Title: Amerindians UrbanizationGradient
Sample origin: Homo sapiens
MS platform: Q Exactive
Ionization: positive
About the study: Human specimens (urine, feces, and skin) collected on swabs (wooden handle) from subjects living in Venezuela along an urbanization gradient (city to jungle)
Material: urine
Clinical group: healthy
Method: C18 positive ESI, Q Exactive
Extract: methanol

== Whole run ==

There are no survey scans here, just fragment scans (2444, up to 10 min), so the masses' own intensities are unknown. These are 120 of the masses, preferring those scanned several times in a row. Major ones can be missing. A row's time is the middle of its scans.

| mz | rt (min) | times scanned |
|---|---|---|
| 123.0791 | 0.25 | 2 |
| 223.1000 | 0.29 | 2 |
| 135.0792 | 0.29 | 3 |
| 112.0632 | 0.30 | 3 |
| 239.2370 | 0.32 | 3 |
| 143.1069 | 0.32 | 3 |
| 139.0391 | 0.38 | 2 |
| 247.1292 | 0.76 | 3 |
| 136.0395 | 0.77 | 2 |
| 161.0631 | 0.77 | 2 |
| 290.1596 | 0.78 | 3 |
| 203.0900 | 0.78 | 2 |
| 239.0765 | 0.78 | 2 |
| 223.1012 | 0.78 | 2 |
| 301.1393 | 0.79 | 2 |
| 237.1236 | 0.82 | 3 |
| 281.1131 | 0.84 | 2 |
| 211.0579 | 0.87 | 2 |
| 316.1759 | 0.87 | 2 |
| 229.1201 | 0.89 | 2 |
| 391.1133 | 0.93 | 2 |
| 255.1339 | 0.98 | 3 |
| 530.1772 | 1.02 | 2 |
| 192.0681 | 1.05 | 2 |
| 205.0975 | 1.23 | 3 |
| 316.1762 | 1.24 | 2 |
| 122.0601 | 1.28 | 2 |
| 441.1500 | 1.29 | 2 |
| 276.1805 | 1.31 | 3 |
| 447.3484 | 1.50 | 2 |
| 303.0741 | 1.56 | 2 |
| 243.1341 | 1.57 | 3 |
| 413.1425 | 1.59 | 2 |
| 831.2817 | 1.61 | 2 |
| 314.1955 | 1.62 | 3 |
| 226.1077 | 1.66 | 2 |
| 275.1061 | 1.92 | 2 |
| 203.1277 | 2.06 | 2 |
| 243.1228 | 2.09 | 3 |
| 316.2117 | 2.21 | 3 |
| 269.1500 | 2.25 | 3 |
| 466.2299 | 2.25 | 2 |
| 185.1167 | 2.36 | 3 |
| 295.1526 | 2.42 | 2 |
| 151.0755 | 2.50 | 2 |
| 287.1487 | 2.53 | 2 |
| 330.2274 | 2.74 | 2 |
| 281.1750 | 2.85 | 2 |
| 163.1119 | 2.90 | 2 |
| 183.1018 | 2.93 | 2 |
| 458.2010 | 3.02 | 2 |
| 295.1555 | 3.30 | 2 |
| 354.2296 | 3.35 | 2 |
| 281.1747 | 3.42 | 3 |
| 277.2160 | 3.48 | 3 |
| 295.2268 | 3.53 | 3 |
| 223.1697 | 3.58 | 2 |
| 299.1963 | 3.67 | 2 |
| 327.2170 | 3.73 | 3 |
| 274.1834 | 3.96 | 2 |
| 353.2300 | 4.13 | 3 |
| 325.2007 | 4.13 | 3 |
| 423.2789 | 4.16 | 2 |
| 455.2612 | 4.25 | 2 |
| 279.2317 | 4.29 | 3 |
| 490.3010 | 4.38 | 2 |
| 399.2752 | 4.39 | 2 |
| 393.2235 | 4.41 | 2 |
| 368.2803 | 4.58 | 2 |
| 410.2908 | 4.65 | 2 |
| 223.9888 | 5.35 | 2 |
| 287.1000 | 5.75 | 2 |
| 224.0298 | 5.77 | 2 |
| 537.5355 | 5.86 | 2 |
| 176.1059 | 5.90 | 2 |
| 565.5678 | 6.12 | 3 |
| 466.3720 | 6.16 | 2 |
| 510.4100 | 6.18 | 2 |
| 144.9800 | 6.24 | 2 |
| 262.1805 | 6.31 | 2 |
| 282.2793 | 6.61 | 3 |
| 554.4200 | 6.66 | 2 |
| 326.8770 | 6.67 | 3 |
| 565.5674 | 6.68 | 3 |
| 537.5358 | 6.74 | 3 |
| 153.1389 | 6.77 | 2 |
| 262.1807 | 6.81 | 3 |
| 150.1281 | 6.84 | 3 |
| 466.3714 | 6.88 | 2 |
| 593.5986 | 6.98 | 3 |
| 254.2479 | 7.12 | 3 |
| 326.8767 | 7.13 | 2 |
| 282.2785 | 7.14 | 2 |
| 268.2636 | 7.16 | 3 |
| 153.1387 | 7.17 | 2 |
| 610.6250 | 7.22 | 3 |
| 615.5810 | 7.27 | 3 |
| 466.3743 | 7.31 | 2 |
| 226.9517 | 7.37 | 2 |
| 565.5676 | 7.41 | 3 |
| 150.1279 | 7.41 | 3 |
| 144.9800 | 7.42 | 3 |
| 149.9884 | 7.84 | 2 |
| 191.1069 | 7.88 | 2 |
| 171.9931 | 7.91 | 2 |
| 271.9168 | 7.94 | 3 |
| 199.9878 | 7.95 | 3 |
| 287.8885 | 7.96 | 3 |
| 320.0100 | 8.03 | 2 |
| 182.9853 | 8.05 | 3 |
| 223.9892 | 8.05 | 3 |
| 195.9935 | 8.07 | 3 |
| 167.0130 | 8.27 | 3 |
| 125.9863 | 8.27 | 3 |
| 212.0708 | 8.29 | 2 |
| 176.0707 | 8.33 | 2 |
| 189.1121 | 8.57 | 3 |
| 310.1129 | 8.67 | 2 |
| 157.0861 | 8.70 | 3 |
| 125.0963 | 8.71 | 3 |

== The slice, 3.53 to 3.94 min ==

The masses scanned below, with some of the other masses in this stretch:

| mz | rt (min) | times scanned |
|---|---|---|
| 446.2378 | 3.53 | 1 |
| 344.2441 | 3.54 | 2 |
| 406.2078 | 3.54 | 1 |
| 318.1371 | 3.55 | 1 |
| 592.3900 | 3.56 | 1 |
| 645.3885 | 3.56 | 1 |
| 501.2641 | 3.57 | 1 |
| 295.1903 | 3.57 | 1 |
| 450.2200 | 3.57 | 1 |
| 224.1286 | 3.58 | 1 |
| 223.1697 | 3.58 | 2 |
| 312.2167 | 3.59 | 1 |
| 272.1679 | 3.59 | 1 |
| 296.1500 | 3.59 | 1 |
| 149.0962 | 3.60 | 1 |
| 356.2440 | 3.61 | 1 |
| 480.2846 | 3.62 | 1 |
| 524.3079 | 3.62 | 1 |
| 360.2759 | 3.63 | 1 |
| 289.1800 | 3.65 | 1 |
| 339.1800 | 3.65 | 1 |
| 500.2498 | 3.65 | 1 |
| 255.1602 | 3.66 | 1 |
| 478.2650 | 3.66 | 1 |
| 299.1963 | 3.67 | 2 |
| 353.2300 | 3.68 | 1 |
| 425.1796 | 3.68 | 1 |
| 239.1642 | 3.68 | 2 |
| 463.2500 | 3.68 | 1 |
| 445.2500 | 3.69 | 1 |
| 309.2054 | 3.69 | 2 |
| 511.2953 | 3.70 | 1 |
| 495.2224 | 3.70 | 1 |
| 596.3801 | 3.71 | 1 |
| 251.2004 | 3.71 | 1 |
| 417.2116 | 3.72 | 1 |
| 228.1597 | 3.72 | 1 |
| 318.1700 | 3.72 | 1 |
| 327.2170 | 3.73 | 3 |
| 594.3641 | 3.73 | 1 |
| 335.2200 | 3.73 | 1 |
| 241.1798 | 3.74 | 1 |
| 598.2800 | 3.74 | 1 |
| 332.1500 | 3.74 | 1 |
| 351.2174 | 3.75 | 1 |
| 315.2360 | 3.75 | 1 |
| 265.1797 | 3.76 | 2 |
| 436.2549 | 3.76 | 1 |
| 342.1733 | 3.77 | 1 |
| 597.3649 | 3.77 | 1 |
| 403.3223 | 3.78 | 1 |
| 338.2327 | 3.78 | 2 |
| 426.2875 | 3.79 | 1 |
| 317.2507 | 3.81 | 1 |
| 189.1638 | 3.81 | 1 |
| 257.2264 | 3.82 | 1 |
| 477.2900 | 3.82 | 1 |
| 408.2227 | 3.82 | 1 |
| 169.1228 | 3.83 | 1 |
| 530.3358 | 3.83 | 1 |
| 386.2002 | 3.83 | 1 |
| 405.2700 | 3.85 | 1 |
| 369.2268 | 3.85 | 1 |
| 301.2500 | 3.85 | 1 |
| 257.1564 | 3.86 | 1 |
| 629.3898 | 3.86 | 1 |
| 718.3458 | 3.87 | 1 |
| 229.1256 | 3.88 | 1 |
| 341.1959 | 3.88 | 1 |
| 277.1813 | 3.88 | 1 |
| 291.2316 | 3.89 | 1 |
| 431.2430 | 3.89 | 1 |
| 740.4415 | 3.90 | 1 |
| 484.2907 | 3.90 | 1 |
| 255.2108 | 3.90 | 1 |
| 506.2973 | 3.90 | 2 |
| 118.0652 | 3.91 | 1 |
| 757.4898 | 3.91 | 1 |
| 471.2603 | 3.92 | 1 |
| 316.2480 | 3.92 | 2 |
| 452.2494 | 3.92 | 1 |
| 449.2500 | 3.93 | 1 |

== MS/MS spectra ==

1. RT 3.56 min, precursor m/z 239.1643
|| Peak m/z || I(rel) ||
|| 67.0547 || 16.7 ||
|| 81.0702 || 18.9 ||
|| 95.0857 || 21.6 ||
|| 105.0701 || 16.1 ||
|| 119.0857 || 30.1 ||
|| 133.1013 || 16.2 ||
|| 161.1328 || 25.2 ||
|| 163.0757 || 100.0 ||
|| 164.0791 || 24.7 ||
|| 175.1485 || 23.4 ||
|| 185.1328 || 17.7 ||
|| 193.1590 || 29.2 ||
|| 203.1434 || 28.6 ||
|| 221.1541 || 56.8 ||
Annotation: The ion is C14H23O3+.
Peak formulas, by exact mass:
67.0547 C5H7+
81.0702 C6H9+
95.0857 C7H11+
105.0701 C8H9+
119.0857 C9H11+
133.1013 C10H13+
161.1328 C12H17+
175.1485 C13H19+
185.1328 C14H17+
193.1590 C13H21O+
203.1434 C14H19O+
221.1541 C14H21O2+

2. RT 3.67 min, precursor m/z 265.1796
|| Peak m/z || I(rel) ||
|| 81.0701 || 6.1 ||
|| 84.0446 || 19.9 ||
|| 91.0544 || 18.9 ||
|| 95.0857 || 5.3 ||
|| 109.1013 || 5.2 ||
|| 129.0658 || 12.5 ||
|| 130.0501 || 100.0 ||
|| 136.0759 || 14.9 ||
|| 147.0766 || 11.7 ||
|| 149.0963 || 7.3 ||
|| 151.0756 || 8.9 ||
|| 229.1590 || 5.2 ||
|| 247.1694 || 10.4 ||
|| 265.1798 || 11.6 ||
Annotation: Tentative composition C16H25O3+. Some main peaks are unassigned, so the spectrum may be mixed.

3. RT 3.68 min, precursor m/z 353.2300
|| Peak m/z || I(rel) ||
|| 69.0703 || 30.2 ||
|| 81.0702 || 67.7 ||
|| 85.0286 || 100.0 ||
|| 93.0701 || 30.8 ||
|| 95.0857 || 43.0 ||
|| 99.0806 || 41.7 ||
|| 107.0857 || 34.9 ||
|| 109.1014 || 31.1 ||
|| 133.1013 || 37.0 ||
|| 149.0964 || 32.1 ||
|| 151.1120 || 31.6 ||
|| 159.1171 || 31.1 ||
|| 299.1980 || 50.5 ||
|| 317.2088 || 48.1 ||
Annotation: Tentative composition C20H33O5+. Another ion of the same compound would help confirm this.
Peak formulas, by exact mass:
69.0703 C5H9+
81.0702 C6H9+
85.0286 C4H5O2+
93.0701 C7H9+
95.0857 C7H11+
99.0806 C6H11O+
107.0857 C8H11+
109.1014 C8H13+
133.1013 C10H13+
149.0964 C10H13O+
151.1120 C10H15O+
159.1171 C12H15+

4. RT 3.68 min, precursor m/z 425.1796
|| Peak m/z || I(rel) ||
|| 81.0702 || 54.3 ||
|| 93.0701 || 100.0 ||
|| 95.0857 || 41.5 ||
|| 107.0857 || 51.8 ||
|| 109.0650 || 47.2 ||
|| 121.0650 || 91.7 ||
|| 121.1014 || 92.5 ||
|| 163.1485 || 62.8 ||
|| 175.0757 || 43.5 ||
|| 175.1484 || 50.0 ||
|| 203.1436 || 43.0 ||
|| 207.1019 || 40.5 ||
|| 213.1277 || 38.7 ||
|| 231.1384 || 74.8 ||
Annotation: Candidate ion formulas, none certain: C21H29O9+ 0.43. Low-mass fragments fit 163.1485 C12H19+, 121.1014 C9H13+, 107.0857 C8H11+, 95.0857 C7H11+, 93.0701 C7H9+, 81.0702 C6H9+.

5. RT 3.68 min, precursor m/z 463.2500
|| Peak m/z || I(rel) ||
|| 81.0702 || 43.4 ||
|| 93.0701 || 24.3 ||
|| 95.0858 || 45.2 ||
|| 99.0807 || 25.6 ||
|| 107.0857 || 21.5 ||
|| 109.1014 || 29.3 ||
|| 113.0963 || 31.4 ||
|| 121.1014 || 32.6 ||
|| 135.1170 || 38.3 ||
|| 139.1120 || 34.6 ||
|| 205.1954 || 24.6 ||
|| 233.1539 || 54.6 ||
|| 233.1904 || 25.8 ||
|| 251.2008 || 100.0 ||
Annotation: Candidate ion formulas, none certain: C30H31N4O+ 0.21; C29H35O5+ 0.11. Low-mass fragments fit 135.1170 C10H15+, 121.1014 C9H13+, 109.1014 C8H13+, 107.0857 C8H11+, 99.0807 C6H11O+, 95.0858 C7H11+, 93.0701 C7H9+, 81.0702 C6H9+.

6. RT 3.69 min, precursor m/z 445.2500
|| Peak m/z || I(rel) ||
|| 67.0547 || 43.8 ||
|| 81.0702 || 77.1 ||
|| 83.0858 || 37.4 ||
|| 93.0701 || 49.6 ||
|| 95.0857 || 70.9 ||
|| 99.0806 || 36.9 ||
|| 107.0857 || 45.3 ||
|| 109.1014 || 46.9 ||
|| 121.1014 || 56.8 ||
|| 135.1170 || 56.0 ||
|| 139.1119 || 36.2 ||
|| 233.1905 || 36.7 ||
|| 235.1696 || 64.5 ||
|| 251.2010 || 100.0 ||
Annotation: Candidate ion formulas, none certain: C26H38O4P+ 0.20. Low-mass fragments fit 135.1170 C10H15+, 121.1014 C9H13+, 109.1014 C8H13+, 107.0857 C8H11+, 95.0857 C7H11+, 93.0701 C7H9+, 83.0858 C6H11+, 81.0702 C6H9+, 67.0547 C5H7+.

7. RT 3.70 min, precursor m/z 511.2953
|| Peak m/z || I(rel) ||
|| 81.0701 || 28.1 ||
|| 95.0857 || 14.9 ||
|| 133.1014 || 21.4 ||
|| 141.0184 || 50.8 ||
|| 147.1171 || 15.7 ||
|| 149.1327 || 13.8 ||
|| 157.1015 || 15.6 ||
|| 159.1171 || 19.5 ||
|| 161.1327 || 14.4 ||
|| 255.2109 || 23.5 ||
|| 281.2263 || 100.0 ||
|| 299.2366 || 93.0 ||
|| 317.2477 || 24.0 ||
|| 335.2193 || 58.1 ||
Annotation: Low-mass fragments fit 161.1327 C12H17+, 159.1171 C12H15+, 157.1015 C12H13+, 149.1327 C11H17+, 147.1171 C11H15+, 133.1014 C10H13+, 95.0857 C7H11+, 81.0701 C6H9+.

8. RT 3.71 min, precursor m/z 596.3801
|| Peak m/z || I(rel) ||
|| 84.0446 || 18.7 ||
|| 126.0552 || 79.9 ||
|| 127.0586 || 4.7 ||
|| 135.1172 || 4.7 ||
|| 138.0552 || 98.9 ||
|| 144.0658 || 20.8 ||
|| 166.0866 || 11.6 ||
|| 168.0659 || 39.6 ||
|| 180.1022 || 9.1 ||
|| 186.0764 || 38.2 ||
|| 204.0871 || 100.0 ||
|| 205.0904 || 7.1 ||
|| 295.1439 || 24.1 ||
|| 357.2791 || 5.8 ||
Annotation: [M+H]+ of C32H53NO9; a weak lead is CC(=O)NC1C(OC2CC3C4CCC(C(C)CCC(=O)O)C4(C)CCC3C3(C)CCC(O)CC23)OC(CO)C(O)C1O or something close to it.
Structure candidates for C32H53NO9 [M+H]+, most likely first:
CC(=O)NC1C(OC2CC3C4CCC(C(C)CCC(=O)O)C4(C)CCC3C3(C)CCC(O)CC23)OC(CO)C(O)C1O 11%
CC(=O)NC1C(OC2CCC3(C)C(C2)CC(O)C2C3CCC3(C)C(C(C)CCC(=O)O)CCC23)OC(CO)C(O)C1O 8%
CC(=O)NC1C(OC2CC3CC(O)CCC3(C)C3CCC4(C)C(C(C)CCC(=O)O)CCC4C23)OC(CO)C(O)C1O 5%
CC(=O)NC1C(OC2CCC3(C)C(CCC4C3CC(O)C3(C)C(C(C)CCC(=O)O)CCC43)C2)OC(CO)C(O)C1O 5%
CC(=O)NC1C(OC2CCC3(C)C(C2)C(O)CC2C4CCC(C(C)CCC(=O)O)C4(C)CCC23)OC(CO)C(O)C1O 4%
not listed 67%
Peak formulas, by exact mass:
84.0446 C4H6NO+
126.0552 C6H8NO2+
135.1172 C10H15+
138.0552 C7H8NO2+
144.0658 C6H10NO3+
166.0866 C9H12NO2+
168.0659 C8H10NO3+
180.1022 C10H14NO2+
186.0764 C8H12NO4+
204.0871 C8H14NO5+
357.2791 C24H37O2+

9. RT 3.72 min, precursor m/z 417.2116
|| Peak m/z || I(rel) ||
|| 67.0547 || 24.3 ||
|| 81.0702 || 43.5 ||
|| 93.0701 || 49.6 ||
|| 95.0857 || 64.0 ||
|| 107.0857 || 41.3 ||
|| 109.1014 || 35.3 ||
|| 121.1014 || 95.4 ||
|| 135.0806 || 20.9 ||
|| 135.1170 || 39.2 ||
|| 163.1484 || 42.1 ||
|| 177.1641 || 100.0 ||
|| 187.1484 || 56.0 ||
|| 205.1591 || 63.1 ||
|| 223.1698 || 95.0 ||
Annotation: Tentative composition C20H33O9+.
Peak formulas, by exact mass:
67.0547 C5H7+
81.0702 C6H9+
93.0701 C7H9+
95.0857 C7H11+
107.0857 C8H11+
109.1014 C8H13+
121.1014 C9H13+
135.0806 C9H11O+
135.1170 C10H15+
163.1484 C12H19+
177.1641 C13H21+
187.1484 C14H19+
205.1591 C14H21O+
223.1698 C14H23O2+

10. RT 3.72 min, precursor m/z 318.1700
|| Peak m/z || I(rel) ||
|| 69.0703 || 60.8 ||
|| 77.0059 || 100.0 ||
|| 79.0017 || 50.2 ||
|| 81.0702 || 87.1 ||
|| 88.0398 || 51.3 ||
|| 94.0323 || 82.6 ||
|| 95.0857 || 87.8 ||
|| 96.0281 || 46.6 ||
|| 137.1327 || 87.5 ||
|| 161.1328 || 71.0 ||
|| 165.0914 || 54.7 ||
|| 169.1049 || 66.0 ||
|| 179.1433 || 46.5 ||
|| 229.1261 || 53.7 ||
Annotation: Low-mass fragments fit 161.1328 C12H17+, 137.1327 C10H17+, 95.0857 C7H11+, 88.0398 C3H6NO2+, 81.0702 C6H9+, 69.0703 C5H9+.

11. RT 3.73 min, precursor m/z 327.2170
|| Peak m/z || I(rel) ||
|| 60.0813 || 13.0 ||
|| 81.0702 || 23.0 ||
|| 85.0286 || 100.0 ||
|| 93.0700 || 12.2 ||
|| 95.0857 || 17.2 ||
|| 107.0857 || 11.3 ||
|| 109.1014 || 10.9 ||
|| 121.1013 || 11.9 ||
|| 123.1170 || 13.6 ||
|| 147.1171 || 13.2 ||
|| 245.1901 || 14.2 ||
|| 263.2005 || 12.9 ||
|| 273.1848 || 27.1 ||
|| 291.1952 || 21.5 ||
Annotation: Tentative composition C18H31O5+. A better scan would help confirm this.
Peak formulas, by exact mass:
81.0702 C6H9+
85.0286 C4H5O2+
93.0700 C7H9+
95.0857 C7H11+
107.0857 C8H11+
109.1014 C8H13+
121.1013 C9H13+
123.1170 C9H15+
147.1171 C11H15+
245.1901 C17H25O+
263.2005 C17H27O2+
273.1848 C18H25O2+
291.1952 C18H27O3+

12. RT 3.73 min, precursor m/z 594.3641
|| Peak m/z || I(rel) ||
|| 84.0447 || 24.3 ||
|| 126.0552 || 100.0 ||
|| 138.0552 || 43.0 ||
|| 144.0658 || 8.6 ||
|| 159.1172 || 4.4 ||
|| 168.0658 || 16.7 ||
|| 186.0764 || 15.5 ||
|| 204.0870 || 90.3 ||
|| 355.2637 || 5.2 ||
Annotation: [M+H]+ of C32H51NO9; a weak lead is CC(=O)NC1C(OC2C=C3CC(O)CCC3(C)C3CCC4(C)C(C(C)CCC(=O)O)CCC4C23)OC(CO)C(O)C1O or something close to it. Likely class: Steroids and steroid derivatives.
Structure candidates, most likely first:
CC(=O)NC1C(OC2C=C3CC(O)CCC3(C)C3CCC4(C)C(C(C)CCC(=O)O)CCC4C23)OC(CO)C(O)C1O as [M+H]+ 34%
CC(=O)NC1C(OC2CCC3(C)C(C2)C(O)C(O)C2C4CCC(C(C)CCC(=O)O)C4(C)CCC23)OC(CO)C(O)C1O as [M+H-H2O]+ 8%
not listed 58%
Peak formulas, by exact mass:
84.0447 C4H6NO+
126.0552 C6H8NO2+
138.0552 C7H8NO2+
144.0658 C6H10NO3+
159.1172 C12H15+
168.0658 C8H10NO3+
186.0764 C8H12NO4+
204.0870 C8H14NO5+
355.2637 C24H35O2+

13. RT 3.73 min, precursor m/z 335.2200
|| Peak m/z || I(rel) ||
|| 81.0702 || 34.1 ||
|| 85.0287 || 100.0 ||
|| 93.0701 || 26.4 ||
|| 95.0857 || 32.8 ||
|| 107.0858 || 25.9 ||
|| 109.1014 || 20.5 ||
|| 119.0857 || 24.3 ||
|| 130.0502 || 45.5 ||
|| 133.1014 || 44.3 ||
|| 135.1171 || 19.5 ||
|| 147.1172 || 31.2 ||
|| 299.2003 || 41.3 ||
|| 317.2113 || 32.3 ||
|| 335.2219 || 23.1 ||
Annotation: Tentative composition C20H31O4+.
Peak formulas, by exact mass:
81.0702 C6H9+
85.0287 C4H5O2+
93.0701 C7H9+
95.0857 C7H11+
107.0858 C8H11+
109.1014 C8H13+
119.0857 C9H11+
133.1014 C10H13+
135.1171 C10H15+
147.1172 C11H15+
299.2003 C20H27O2+
317.2113 C20H29O3+
335.2219 precursor

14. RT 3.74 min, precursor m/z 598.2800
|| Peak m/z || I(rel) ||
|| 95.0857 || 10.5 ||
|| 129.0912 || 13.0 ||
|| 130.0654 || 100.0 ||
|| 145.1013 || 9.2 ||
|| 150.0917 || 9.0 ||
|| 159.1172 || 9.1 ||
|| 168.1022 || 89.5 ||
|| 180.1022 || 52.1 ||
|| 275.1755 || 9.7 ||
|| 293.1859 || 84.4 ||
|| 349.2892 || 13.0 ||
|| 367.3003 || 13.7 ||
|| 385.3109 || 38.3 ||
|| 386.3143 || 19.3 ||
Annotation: Low-mass fragments fit 159.1172 C12H15+, 150.0917 C9H12NO+, 145.1013 C11H13+, 130.0654 C9H8N+, 95.0857 C7H11+. Commonly read as 130.0654 (indole methylene), though other structures fit.

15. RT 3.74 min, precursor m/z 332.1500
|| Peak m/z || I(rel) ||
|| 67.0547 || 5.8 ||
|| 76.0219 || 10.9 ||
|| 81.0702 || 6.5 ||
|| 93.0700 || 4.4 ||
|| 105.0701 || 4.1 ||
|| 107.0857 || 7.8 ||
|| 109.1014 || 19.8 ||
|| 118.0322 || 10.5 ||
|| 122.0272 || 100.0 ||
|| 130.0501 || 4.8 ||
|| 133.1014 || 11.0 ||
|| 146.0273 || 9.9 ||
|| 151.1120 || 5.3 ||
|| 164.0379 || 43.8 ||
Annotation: Low-mass fragments fit 151.1120 C10H15O+, 133.1014 C10H13+, 109.1014 C8H13+, 107.0857 C8H11+, 81.0702 C6H9+, 67.0547 C5H7+.

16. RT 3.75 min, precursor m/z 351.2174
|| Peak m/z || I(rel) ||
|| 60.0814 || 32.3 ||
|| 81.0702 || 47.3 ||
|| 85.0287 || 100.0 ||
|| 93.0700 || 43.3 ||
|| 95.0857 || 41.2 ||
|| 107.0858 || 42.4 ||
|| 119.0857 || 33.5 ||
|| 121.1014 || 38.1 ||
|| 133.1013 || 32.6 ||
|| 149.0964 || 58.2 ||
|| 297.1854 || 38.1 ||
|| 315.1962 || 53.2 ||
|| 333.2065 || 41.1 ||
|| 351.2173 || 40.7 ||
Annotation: Likely formula C20H30O5 ([M+H]+, ion C20H31O5+).
Peak formulas, by exact mass:
81.0702 C6H9+
85.0287 C4H5O2+
93.0700 C7H9+
95.0857 C7H11+
107.0858 C8H11+
119.0857 C9H11+
121.1014 C9H13+
133.1013 C10H13+
149.0964 C10H13O+
297.1854 C20H25O2+
315.1962 C20H27O3+
333.2065 C20H29O4+
351.2173 precursor

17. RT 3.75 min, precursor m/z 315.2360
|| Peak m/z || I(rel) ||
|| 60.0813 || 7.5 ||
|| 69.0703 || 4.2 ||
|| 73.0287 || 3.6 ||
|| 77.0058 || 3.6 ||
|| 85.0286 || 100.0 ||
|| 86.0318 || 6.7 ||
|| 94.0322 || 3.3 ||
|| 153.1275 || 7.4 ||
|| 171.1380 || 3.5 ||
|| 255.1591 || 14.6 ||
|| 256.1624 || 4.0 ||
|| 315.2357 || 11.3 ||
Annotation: The ion is C17H32NO4+. The selected precursor is its M+1 isotope peak.

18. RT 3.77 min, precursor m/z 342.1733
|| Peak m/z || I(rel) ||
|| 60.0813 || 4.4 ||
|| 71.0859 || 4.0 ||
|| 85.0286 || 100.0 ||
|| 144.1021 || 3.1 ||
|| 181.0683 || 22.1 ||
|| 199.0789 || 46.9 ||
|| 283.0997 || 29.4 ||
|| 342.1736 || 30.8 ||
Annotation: Tentative composition C17H28NO4S+. Another ion of the same compound would help confirm this.
Peak formulas, by exact mass:
60.0813 C3H10N+
85.0286 C4H5O2+
181.0683 C10H13OS+
199.0789 C10H15O2S+
283.0997 C14H19O4S+
342.1736 precursor

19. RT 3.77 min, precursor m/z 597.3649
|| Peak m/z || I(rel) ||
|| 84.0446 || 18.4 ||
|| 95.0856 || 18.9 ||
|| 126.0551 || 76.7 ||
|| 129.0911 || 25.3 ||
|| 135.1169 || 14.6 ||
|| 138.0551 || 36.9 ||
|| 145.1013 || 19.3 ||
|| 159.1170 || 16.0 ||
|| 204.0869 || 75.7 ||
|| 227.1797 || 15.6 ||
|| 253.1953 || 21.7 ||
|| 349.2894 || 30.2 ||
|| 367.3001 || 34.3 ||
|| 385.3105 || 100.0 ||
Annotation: Tentative composition C32H53O10+.
Peak formulas, by exact mass:
95.0856 C7H11+
129.0911 C7H13O2+
135.1169 C10H15+
145.1013 C11H13+
159.1170 C12H15+
227.1797 C17H23+
253.1953 C19H25+
367.3001 C26H39O+
385.3105 C26H41O2+

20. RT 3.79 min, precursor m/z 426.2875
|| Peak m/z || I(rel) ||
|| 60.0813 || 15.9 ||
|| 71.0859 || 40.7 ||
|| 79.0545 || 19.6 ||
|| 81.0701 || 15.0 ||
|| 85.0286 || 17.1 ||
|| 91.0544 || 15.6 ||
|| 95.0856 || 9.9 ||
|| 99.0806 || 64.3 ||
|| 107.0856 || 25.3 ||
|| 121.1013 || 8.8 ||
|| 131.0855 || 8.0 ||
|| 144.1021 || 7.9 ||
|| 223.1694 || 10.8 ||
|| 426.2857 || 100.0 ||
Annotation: Tentatively the lipid CAR 16:3;O2 (C23H39NO6, [M+H]+).
Peak formulas, by exact mass:
60.0813 C3H10N+
71.0859 C5H11+
79.0545 C6H7+
81.0701 C6H9+
85.0286 C4H5O2+
91.0544 C7H7+
95.0856 C7H11+
99.0806 C6H11O+
107.0856 C8H11+
121.1013 C9H13+
131.0855 C10H11+
144.1021 C7H14NO2+
223.1694 C14H23O2+
426.2857 precursor

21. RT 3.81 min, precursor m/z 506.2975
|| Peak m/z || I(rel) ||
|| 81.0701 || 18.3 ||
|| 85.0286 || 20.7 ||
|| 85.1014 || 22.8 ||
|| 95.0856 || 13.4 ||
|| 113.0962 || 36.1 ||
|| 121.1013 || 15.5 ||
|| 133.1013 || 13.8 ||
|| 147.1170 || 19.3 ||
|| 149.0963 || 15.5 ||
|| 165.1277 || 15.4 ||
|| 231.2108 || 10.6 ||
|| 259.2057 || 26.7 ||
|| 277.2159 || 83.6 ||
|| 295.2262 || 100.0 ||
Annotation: Likely formula C24H40O10 ([M+NH4]+, ion C24H44NO10+). A better scan would help confirm this.
Peak formulas, by exact mass:
81.0701 C6H9+
85.0286 C4H5O2+
85.1014 C6H13+
95.0856 C7H11+
113.0962 C7H13O+
121.1013 C9H13+
133.1013 C10H13+
147.1170 C11H15+
149.0963 C10H13O+
165.1277 C11H17O+
231.2108 C17H27+
259.2057 C18H27O+
277.2159 C18H29O2+
295.2262 C18H31O3+

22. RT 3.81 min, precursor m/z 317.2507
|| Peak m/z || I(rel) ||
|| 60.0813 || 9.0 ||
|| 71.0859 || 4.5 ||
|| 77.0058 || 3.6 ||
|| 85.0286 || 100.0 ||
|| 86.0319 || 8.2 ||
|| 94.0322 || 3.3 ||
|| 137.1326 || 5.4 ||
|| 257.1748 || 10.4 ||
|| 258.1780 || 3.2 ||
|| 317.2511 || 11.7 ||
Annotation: Tentative composition C17H34NO4+. The selected precursor is its M+1 isotope peak.

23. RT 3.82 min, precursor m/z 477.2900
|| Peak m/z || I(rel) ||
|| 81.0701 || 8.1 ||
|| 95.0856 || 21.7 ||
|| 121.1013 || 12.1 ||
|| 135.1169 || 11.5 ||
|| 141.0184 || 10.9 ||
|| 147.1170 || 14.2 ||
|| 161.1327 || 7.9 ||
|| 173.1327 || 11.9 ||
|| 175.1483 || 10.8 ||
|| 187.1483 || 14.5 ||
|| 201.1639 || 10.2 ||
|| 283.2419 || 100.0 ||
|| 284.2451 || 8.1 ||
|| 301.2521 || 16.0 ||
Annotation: Low-mass fragments fit 173.1327 C13H17+, 161.1327 C12H17+, 147.1170 C11H15+, 135.1169 C10H15+, 121.1013 C9H13+, 95.0856 C7H11+, 81.0701 C6H9+.

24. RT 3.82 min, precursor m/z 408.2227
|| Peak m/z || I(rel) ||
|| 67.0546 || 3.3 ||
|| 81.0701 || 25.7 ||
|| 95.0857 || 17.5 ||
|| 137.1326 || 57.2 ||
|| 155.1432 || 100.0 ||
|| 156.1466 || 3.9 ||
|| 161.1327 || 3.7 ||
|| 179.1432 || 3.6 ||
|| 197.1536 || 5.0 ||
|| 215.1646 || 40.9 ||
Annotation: Likely formula C18H30O9 ([M+NH4]+, ion C18H34NO9+).
Peak formulas, by exact mass:
81.0701 C6H9+
95.0857 C7H11+
137.1326 C10H17+
155.1432 C10H19O+
197.1536 C12H21O2+
215.1646 C12H23O3+

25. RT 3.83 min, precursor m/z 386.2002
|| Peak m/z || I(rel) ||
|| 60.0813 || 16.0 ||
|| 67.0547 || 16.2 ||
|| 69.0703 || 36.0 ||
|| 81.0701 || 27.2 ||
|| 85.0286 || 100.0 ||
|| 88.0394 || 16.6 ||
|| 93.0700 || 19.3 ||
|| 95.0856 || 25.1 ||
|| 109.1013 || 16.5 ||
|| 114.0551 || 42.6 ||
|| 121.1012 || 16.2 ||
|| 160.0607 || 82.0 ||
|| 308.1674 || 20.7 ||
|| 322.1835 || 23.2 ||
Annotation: Tentative composition C19H32NO5S+.
Peak formulas, by exact mass:
60.0813 C3H10N+
67.0547 C5H7+
69.0703 C5H9+
81.0701 C6H9+
85.0286 C4H5O2+
88.0394 C3H6NO2+
93.0700 C7H9+
95.0856 C7H11+
109.1013 C8H13+
114.0551 C5H8NO2+
121.1012 C9H13+
160.0607 C6H10NO4+
308.1674 C17H26NO2S+
322.1835 C18H28NO2S+

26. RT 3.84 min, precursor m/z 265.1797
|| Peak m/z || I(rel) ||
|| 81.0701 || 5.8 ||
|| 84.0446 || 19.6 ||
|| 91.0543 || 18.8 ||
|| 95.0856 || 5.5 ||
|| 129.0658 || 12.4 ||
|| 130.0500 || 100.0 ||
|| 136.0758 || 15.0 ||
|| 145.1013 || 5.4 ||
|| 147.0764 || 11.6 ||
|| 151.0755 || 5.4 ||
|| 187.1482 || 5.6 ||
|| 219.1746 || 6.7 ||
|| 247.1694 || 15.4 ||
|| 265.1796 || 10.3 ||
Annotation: Tentative composition C16H25O3+. Some main peaks are unassigned, so the spectrum may be mixed.

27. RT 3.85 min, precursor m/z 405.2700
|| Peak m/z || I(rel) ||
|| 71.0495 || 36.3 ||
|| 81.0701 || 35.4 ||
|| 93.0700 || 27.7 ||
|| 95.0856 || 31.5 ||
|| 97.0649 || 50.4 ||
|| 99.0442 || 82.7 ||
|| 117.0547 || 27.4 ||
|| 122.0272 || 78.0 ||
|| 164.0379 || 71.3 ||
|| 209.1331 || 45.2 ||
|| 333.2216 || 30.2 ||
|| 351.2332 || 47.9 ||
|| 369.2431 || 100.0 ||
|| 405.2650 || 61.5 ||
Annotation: Low-mass fragments fit 117.0547 C5H9O3+, 95.0856 C7H11+, 93.0700 C7H9+, 81.0701 C6H9+, 71.0495 C4H7O+.

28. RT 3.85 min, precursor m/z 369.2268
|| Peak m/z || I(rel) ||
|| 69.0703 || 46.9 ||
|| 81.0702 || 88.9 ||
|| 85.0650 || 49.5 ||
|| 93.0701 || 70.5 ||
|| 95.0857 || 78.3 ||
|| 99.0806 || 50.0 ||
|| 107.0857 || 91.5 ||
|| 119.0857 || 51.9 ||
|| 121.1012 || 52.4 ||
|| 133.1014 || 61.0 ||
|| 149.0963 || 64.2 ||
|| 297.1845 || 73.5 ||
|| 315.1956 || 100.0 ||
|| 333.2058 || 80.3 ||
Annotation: Level 3: related to the [M+H]+ ion of a known compound, CC1CCC2(CO)C(C(=O)O)=CCCC2C1(C)CCC(CO)CCO, with +O -H2 (+13.9793 Da). Formula C20H32O6, [M+H]+. Reads as CH2 oxidized to a carbonyl. The formula is firmer than the structure.
Peak formulas, by exact mass:
69.0703 C5H9+
81.0702 C6H9+
85.0650 C5H9O+
93.0701 C7H9+
95.0857 C7H11+
107.0857 C8H11+
119.0857 C9H11+
121.1012 C9H13+
133.1014 C10H13+
149.0963 C10H13O+
297.1845 C20H25O2+
315.1956 C20H27O3+
333.2058 C20H29O4+

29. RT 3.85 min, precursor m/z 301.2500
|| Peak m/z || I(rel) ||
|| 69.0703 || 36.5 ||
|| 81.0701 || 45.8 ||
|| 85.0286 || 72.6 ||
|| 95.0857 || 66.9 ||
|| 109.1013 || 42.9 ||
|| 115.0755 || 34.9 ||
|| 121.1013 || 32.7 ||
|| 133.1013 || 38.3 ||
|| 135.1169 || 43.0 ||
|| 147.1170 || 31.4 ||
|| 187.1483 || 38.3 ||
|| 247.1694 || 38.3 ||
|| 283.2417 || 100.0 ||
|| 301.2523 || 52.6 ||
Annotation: Tentative composition C21H33O+.
Peak formulas, by exact mass:
69.0703 C5H9+
81.0701 C6H9+
95.0857 C7H11+
109.1013 C8H13+
121.1013 C9H13+
133.1013 C10H13+
135.1169 C10H15+
147.1170 C11H15+
187.1483 C14H19+
283.2417 C21H31+
301.2523 precursor

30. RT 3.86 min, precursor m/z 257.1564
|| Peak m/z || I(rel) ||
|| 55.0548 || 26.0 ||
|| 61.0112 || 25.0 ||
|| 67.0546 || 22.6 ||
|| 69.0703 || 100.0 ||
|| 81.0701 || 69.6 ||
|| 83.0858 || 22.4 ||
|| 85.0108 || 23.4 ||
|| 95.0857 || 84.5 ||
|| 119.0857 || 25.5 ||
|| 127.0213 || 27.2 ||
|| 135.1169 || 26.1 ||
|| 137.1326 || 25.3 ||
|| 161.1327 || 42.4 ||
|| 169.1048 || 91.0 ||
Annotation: Tentative composition C14H25O2S+.
Peak formulas, by exact mass:
55.0548 C4H7+
61.0112 C2H5S+
67.0546 C5H7+
69.0703 C5H9+
81.0701 C6H9+
83.0858 C6H11+
85.0108 C4H5S+
95.0857 C7H11+
119.0857 C9H11+
127.0213 C6H7OS+
135.1169 C10H15+
137.1326 C10H17+
161.1327 C12H17+
169.1048 C10H17S+

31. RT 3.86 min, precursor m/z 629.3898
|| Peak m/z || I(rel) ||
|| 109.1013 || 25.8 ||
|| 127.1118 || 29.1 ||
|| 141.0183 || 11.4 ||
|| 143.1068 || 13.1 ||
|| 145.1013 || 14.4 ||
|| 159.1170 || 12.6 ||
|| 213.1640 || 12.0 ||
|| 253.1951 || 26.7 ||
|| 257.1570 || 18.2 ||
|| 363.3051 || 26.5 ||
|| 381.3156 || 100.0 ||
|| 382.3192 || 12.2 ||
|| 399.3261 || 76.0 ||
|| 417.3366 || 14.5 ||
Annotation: Likely formula C33H56O11 ([M+H]+, ion C33H57O11+).
Peak formulas, by exact mass:
109.1013 C8H13+
127.1118 C8H15O+
141.0183 C6H5O4+
143.1068 C8H15O2+
145.1013 C11H13+
159.1170 C12H15+
213.1640 C16H21+
253.1951 C19H25+
399.3261 C27H43O2+
417.3366 C27H45O3+

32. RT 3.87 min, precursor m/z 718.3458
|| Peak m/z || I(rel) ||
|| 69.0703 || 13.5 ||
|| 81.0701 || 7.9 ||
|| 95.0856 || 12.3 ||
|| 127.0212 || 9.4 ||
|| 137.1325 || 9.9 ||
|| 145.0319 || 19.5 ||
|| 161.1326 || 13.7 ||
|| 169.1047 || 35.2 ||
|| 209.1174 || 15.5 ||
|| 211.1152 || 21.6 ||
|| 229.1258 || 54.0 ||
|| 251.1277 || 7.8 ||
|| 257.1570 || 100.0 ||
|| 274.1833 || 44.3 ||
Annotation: Low-mass fragments fit 161.1326 C12H17+, 137.1325 C10H17+, 95.0856 C7H11+, 81.0701 C6H9+, 69.0703 C5H9+.

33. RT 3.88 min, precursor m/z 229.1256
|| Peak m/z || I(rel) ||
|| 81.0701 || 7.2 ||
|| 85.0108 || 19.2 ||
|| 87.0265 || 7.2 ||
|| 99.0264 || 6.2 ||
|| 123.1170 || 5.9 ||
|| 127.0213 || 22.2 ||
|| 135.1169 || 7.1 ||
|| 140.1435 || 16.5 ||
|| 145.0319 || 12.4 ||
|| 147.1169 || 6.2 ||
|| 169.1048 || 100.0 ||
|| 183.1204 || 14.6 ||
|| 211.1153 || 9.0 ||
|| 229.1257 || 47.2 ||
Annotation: Tentative composition C12H21O2S+.
Peak formulas, by exact mass:
81.0701 C6H9+
85.0108 C4H5S+
87.0265 C4H7S+
99.0264 C5H7S+
123.1170 C9H15+
127.0213 C6H7OS+
135.1169 C10H15+
145.0319 C6H9O2S+
147.1169 C11H15+
169.1048 C10H17S+
183.1204 C11H19S+
211.1153 C12H19OS+
229.1257 precursor

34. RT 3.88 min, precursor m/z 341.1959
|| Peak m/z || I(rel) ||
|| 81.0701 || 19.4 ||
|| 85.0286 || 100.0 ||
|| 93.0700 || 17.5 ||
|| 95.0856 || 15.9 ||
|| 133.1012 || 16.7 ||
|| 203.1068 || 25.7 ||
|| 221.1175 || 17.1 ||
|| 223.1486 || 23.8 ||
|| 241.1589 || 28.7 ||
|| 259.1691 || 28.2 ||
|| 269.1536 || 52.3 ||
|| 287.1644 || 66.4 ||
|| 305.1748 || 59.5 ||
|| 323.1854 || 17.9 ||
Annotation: Likely formula C18H28O6 ([M+H]+, ion C18H29O6+).
Peak formulas, by exact mass:
81.0701 C6H9+
85.0286 C4H5O2+
93.0700 C7H9+
95.0856 C7H11+
133.1012 C10H13+
221.1175 C13H17O3+
223.1486 C17H19+
241.1589 C17H21O+
259.1691 C17H23O2+
269.1536 C18H21O2+
287.1644 C18H23O3+
305.1748 C18H25O4+
323.1854 C18H27O5+

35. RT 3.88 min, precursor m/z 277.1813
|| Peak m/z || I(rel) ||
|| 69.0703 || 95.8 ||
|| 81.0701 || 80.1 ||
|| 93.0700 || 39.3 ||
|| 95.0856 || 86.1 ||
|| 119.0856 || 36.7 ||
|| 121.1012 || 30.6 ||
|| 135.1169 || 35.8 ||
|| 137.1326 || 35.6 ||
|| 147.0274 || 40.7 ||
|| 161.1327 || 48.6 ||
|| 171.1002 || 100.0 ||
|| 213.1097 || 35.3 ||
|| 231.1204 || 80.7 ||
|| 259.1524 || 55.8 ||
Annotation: Tentative composition C17H25O3+. A better scan would help confirm this.
Peak formulas, by exact mass:
69.0703 C5H9+
81.0701 C6H9+
93.0700 C7H9+
95.0856 C7H11+
119.0856 C9H11+
121.1012 C9H13+
135.1169 C10H15+
137.1326 C10H17+
161.1327 C12H17+

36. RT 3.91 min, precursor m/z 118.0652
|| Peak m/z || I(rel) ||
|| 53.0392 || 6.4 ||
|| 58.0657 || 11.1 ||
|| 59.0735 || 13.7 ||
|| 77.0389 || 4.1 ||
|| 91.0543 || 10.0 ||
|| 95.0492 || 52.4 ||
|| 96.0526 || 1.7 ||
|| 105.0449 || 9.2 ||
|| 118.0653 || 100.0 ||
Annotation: The ion is C8H8N+.

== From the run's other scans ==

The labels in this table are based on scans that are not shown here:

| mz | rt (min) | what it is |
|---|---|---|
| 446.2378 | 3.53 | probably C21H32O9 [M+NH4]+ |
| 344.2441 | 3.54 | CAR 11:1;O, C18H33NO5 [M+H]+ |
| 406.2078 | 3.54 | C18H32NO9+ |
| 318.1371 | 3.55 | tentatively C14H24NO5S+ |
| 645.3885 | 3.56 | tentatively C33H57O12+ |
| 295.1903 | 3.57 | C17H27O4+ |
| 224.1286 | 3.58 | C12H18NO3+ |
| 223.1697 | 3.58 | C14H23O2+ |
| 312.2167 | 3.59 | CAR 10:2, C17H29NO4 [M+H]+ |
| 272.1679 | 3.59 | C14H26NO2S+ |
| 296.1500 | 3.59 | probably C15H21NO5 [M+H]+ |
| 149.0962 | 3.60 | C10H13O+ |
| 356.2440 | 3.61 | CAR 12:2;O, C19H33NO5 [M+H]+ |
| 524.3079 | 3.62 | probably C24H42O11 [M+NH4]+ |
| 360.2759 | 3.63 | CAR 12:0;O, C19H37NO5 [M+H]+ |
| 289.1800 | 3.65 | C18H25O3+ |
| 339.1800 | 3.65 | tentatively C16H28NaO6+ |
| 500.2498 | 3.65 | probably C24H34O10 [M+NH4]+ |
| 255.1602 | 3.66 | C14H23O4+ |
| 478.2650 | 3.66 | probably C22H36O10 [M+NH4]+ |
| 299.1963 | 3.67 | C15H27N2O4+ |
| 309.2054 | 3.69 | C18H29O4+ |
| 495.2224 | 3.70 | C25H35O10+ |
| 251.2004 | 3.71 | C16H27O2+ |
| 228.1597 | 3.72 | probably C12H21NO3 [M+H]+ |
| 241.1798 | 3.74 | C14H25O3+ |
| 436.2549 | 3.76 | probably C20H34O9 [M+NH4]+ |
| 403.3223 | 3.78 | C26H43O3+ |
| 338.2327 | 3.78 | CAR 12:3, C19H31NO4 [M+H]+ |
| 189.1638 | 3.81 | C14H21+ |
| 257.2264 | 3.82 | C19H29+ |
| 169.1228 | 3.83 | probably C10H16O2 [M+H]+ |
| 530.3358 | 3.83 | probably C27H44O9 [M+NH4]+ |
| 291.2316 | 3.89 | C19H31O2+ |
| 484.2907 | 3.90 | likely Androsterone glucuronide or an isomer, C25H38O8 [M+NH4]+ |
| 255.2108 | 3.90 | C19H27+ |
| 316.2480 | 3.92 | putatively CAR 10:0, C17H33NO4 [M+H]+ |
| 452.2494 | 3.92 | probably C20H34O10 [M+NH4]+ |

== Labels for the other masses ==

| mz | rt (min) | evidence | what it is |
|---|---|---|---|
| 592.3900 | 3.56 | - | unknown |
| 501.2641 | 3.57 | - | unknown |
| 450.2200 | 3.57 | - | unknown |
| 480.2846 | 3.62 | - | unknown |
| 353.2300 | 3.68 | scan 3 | tentatively C20H33O5+ |
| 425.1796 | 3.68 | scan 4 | unknown |
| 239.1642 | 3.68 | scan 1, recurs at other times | C14H23O3+ (perhaps background, or a peak's tail) |
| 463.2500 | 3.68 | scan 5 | unknown |
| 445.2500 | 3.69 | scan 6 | unknown |
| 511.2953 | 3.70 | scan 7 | unknown |
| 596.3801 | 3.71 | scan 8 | tentatively CC(=O)NC1C(OC2CC3C4CCC(C(C)CCC(=O)O)C4(C)CCC3C3(C)CCC(O)CC23)OC(CO)C(O)C1O or an isomer, C32H53NO9 [M+H]+ |
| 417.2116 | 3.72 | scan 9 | tentatively C20H33O9+ |
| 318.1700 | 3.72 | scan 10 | unknown |
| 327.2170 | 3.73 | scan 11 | tentatively C18H31O5+ |
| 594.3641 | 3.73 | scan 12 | tentatively CC(=O)NC1C(OC2C=C3CC(O)CCC3(C)C3CCC4(C)C(C(C)CCC(=O)O)CCC4C23)OC(CO)C(O)C1O or an isomer, C32H51NO9 [M+H]+ |
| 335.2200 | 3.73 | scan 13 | tentatively C20H31O4+ |
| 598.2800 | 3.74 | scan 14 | unknown |
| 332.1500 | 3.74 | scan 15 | unknown |
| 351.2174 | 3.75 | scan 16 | probably C20H30O5 [M+H]+ |
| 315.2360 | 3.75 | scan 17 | perhaps an isotope peak of C17H32NO4+ |
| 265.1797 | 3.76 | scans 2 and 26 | tentatively C16H25O3+ (the spectrum may be mixed) |
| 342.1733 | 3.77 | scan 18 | tentatively C17H28NO4S+ |
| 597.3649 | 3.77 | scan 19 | tentatively C32H53O10+ |
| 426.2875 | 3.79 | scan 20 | tentatively CAR 16:3;O2, C23H39NO6 [M+H]+ |
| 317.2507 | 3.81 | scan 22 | perhaps an isotope peak of C17H34NO4+ |
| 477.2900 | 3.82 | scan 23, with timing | probably [M+H-2H2O]+ of the molecule that gives 530.3358 (C27H44O9) |
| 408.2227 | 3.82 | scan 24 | probably C18H30O9 [M+NH4]+ |
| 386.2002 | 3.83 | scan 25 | tentatively C19H32NO5S+ |
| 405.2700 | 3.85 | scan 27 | unknown |
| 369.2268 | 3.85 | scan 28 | probably C20H32O6 [M+H]+ |
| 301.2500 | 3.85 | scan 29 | tentatively C21H33O+ |
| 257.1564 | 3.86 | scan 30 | tentatively C14H25O2S+ |
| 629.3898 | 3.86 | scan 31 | probably C33H56O11 [M+H]+ |
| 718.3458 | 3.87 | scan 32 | unknown |
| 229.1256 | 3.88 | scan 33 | tentatively C12H21O2S+ |
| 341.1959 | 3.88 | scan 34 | probably C18H28O6 [M+H]+ |
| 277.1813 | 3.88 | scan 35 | tentatively C17H25O3+ |
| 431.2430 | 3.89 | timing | probably [M+H-2H2O]+ of the molecule that gives 484.2907 (likely Androsterone glucuronide or an isomer) |
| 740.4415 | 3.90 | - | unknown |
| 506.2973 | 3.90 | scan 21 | probably C24H40O10 [M+NH4]+ |
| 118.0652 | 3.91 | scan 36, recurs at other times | probably C8H8N+ (perhaps background, or a peak's tail) |
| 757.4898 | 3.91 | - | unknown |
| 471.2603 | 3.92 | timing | probably [M+H-H2O]+ of the molecule that gives 506.2973 (C24H40O10) |
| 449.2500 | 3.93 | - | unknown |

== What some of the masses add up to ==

- At 3.83 min, 2 masses probably come from one molecule, C27H44O9: 530.3358 [M+NH4]+ and 477.2900 [M+H-2H2O]+.
- At 3.90 min, 2 masses probably come from one molecule, likely Androsterone glucuronide or an isomer (C25H38O8): 484.2907 [M+NH4]+ and 431.2430 [M+H-2H2O]+.
- At 3.90 min, 2 masses probably come from one molecule, C24H40O10: 506.2973 [M+NH4]+ and 471.2603 [M+H-H2O]+.